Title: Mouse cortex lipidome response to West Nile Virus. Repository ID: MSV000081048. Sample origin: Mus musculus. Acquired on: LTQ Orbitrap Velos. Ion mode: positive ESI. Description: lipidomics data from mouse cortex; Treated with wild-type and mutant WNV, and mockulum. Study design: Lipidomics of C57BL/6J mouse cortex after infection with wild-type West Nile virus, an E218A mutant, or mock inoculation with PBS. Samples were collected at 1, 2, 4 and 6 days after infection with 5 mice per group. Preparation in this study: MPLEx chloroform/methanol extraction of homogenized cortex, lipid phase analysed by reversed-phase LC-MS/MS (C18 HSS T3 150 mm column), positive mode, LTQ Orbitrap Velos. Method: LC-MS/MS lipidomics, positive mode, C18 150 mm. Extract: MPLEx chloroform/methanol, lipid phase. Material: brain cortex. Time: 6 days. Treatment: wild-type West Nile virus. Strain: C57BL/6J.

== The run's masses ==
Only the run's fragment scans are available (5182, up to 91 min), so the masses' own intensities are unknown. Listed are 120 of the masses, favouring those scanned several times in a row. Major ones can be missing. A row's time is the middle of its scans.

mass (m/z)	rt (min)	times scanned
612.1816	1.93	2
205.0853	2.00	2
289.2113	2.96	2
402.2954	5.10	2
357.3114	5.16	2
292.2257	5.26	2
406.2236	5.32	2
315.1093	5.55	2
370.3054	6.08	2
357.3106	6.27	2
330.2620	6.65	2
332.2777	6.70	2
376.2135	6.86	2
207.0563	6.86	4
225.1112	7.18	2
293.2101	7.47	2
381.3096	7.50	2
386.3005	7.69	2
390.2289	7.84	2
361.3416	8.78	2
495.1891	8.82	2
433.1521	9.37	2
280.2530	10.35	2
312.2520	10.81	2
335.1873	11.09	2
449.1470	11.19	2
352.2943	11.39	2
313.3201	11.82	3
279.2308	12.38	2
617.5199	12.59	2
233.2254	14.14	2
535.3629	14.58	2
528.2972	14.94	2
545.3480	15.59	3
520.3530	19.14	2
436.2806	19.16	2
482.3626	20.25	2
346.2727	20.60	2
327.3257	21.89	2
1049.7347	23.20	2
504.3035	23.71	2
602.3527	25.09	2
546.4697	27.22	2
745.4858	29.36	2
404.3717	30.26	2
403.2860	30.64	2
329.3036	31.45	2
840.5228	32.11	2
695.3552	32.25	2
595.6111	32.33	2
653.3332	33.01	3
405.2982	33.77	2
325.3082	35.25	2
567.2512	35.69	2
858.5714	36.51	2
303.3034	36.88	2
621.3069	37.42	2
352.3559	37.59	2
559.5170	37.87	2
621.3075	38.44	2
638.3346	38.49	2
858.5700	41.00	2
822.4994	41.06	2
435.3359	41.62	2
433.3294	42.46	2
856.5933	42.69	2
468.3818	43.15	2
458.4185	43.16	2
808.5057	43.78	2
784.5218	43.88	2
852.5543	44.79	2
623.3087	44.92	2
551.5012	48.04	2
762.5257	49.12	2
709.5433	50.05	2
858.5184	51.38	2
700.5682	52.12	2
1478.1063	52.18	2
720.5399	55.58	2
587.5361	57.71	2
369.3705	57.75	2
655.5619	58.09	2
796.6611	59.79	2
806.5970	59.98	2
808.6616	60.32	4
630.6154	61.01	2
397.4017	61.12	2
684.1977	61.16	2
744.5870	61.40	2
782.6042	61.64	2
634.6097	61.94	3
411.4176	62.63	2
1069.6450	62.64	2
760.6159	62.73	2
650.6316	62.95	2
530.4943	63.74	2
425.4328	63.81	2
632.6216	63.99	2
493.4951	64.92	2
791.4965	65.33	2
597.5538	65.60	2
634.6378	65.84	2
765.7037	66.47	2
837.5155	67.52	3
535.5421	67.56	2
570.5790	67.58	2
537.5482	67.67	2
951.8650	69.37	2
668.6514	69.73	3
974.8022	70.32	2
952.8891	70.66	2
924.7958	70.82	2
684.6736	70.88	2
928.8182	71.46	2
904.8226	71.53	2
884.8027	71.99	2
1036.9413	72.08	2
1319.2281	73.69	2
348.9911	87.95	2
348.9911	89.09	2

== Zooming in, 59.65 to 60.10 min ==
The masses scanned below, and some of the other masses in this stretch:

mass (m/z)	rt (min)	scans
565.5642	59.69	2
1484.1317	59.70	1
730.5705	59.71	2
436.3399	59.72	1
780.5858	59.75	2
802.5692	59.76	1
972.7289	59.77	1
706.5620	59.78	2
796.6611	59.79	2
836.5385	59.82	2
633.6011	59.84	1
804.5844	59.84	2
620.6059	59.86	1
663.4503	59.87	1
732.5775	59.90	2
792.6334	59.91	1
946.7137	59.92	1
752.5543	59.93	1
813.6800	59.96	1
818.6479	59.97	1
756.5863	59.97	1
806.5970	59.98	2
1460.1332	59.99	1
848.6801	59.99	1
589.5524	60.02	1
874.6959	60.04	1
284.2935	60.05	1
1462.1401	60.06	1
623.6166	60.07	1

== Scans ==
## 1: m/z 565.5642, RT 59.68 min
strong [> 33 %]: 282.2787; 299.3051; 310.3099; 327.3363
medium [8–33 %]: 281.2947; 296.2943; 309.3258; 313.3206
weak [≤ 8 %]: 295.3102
Fragment formulas: 310.3099 C20H40NO+, 299.3051 C18H39N2O+, 282.2787 C18H36NO+. [M+H]+ of C36H72N2O2; probably N-[2-(hexadecanoylamino)ethyl]octadecanamide, CCCCCCCCCCCCCCCCCC(=O)NCCNC(=O)CCCCCCCCCCCCCCC or a near isomer. Likely class: Fatty Acyls.

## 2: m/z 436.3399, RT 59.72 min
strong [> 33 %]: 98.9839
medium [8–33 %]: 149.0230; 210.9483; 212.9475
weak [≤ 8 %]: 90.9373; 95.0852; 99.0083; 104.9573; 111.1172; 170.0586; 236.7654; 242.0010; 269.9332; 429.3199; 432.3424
Fragment formulas: 149.0230 C8H5O3+, 111.1172 C8H15+, 99.0083 C4H3O3+, 95.0852 C7H11+. Tentative composition C26H46NO4+.

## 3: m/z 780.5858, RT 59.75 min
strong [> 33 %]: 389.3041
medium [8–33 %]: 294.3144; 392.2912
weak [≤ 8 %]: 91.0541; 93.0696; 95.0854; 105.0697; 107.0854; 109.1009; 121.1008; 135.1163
Assigned ions: 392.2912 C20H43NO4P+, 389.3041 C25H41O3+. Ion formula C45H83NO7P+; adduct and structure open. Likely class: Glycerophospholipids.

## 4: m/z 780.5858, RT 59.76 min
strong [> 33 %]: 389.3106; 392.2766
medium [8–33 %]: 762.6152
Ion formula C45H83NO7P+; adduct and structure open. This scan alone may not settle the call.

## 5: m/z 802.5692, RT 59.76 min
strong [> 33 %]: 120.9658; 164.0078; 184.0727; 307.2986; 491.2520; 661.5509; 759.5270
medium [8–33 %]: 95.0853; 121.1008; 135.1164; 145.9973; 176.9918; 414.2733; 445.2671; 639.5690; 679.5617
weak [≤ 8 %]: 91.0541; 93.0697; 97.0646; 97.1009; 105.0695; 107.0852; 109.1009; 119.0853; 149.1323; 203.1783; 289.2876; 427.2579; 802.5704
Neutral losses: C2H8NO4P to 661.5509. Fragments: 759.5270 C43H77NaO7P+, 164.0078 C2H8NNaO4P+. Tentative composition C45H82NNaO7P+. Likely class: Glycerophospholipids.

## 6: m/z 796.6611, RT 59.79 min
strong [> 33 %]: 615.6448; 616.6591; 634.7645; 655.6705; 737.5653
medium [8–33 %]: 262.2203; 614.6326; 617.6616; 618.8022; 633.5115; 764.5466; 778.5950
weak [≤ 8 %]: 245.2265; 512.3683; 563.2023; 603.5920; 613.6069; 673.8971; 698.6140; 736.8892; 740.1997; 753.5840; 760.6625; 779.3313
Ion formula C47H90NO8+; adduct and structure open. This scan alone may not settle the call.

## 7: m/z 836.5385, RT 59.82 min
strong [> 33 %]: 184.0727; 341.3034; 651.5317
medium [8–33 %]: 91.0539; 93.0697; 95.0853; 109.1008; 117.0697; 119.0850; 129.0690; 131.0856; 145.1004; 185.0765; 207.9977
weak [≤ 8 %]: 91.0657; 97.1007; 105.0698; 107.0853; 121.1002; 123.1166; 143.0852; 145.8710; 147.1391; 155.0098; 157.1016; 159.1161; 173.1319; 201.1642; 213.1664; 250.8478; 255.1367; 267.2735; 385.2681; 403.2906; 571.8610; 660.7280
Assigned ions: 341.3034 C21H41O3+, 131.0856 C10H11+, 95.0853 C7H11+. [M+H]+ of PS 40:6, C46H78NO10P (rule-based lipid annotation).

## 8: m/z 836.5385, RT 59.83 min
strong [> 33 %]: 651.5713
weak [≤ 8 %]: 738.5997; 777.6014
Ion formula C46H79NO10P+; adduct and structure open. Likely class: Glycerophospholipids. This scan alone may not settle the call.

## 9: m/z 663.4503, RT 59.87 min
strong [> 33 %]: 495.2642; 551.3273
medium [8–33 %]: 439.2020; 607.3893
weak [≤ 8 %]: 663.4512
Neutral losses: C4H8 to 607.3893. Fragment formulas: 607.3893 C38H56O4P+, 551.3273 C34H48O4P+, 495.2642 C30H40O4P+. Likely Tris(2,4-di-tert-butylphenyl)phosphate, CC(C)(C)c1ccc(OP(=O)(Oc2ccc(C(C)(C)C)cc2C(C)(C)C)Oc2ccc(C(C)(C)C)cc2C(C)(C)C)c(C(C)(C)C)c1 (C42H63O4P, [M+H]+). Likely class: Organic phosphoric acids and derivatives.
Ranked candidates for C42H63O4P [M+H]+:
  Tris(2,4-di-tert-butylphenyl)phosphate, CC(C)(C)c1ccc(OP(=O)(Oc2ccc(C(C)(C)C)cc2C(C)(C)C)Oc2ccc(C(C)(C)C)cc2C(C)(C)C)c(C(C)(C)C)c1: 0.80
  tris(3,5-ditert-butylphenyl) phosphate, CC(C)(C)c1cc(OP(=O)(Oc2cc(C(C)(C)C)cc(C(C)(C)C)c2)Oc2cc(C(C)(C)C)cc(C(C)(C)C)c2)cc(C(C)(C)C)c1: 0.04
  something else: 0.16

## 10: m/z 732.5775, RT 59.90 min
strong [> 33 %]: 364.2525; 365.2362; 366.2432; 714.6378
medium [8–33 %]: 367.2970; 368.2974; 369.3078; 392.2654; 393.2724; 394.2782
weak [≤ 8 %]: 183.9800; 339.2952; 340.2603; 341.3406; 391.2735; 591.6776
Tentative composition C41H81NO7P+. What was isolated is the M+2 isotope of that ion.

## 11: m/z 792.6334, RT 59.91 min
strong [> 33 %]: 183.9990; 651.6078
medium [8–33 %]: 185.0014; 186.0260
Tentative composition C44H89NO8P+. What was isolated is the M+2 isotope of that ion.

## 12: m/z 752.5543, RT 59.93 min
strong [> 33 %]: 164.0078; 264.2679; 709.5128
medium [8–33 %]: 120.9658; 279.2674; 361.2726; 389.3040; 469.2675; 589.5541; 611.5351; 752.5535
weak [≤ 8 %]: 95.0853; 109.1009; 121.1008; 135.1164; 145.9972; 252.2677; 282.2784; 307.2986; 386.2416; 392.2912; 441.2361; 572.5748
Neutral losses: C2H8NO4P to 611.5351. Tentatively the lipid PE 38:3 (C43H80NO8P, [M+H-H2O]+). This scan alone may not settle the call.

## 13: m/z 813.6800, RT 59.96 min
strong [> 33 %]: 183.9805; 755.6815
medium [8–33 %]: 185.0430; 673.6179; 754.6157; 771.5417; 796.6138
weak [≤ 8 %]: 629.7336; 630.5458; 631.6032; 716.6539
Tentative composition C47H94N2O6P+. This scan alone may not settle the call.

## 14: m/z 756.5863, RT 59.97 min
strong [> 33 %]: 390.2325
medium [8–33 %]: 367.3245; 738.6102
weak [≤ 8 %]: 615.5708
Tentative composition C43H83NO7P+. Likely class: Glycerophospholipids.

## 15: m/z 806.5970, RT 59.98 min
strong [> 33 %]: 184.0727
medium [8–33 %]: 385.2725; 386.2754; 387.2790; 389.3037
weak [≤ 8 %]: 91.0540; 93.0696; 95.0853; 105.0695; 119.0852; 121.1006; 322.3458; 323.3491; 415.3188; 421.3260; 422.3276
Peaks explained: 415.3188 C27H43O3+, 389.3037 C25H41O3+, 385.2725 C25H37O3+, 184.0727 C5H15NO4P+, 95.0853 C7H11+, 93.0696 C7H9+. Tentative composition C47H85NO7P+.

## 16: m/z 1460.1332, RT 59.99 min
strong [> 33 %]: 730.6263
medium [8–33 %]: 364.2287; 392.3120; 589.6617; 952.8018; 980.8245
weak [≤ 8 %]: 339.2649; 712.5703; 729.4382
Tentative composition C82H161N2O14P2+. Another ion of the same compound would help confirm this. Much of the strong signal is not assigned to this ion.

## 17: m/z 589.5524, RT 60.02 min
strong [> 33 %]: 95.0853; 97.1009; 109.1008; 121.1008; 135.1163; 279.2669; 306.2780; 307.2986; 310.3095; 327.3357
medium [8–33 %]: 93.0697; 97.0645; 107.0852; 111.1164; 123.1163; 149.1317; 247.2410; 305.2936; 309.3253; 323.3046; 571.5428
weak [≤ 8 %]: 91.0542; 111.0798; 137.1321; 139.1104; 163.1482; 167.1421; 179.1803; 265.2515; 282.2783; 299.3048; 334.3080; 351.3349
Neutral losses: H2O to 571.5428. Fragment formulas: 307.2986 C21H39O+, 95.0853 C7H11+. Tentative composition C39H73O3+.

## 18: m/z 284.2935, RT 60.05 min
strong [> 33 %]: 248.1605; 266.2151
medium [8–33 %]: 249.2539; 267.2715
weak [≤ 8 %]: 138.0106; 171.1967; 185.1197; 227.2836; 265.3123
Tentative composition C18H38NO+.

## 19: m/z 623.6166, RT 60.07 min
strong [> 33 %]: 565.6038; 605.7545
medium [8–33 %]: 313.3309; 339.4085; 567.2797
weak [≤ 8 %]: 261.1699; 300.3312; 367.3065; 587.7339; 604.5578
Likely inorganic or metal-containing ion. This scan alone may not settle the call.

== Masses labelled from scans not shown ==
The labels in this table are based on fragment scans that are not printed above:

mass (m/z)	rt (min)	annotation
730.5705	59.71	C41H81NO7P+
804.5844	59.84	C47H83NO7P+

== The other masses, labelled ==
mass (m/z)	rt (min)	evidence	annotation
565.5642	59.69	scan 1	likely N-[2-(hexadecanoylamino)ethyl]octadecanamide or an isomer, C36H72N2O2 [M+H]+, usually a lab contaminant
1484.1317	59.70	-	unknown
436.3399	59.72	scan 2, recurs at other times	tentatively C26H46NO4+ (perhaps background, or a peak's tail)
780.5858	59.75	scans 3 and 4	C45H83NO7P+
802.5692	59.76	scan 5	tentatively C45H82NNaO7P+
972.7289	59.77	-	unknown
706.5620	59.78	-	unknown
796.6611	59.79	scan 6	probably C47H90NO8+
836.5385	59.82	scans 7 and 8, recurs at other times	PS 40:6, C46H78NO10P [M+H]+ (perhaps background, or a peak's tail)
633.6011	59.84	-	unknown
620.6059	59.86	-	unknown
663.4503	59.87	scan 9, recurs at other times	likely Tris(2,4-di-tert-butylphenyl)phosphate, C42H63O4P [M+H]+, usually a lab contaminant (perhaps background, or a peak's tail)
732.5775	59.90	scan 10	perhaps an isotope peak of C41H81NO7P+
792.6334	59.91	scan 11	perhaps an isotope peak of C44H89NO8P+
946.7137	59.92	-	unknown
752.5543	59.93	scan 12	tentatively PE 38:3, C43H80NO8P [M+H-H2O]+
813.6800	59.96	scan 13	tentatively C47H94N2O6P+
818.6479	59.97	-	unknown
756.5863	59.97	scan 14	tentatively C43H83NO7P+
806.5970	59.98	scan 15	tentatively C47H85NO7P+
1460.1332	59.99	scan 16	tentatively C82H161N2O14P2+ (the spectrum may be mixed)
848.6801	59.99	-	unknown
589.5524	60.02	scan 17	tentatively C39H73O3+
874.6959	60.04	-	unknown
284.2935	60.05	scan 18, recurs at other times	tentatively C18H38NO+ (perhaps background, or a peak's tail)
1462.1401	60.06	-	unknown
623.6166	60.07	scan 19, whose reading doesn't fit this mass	unknown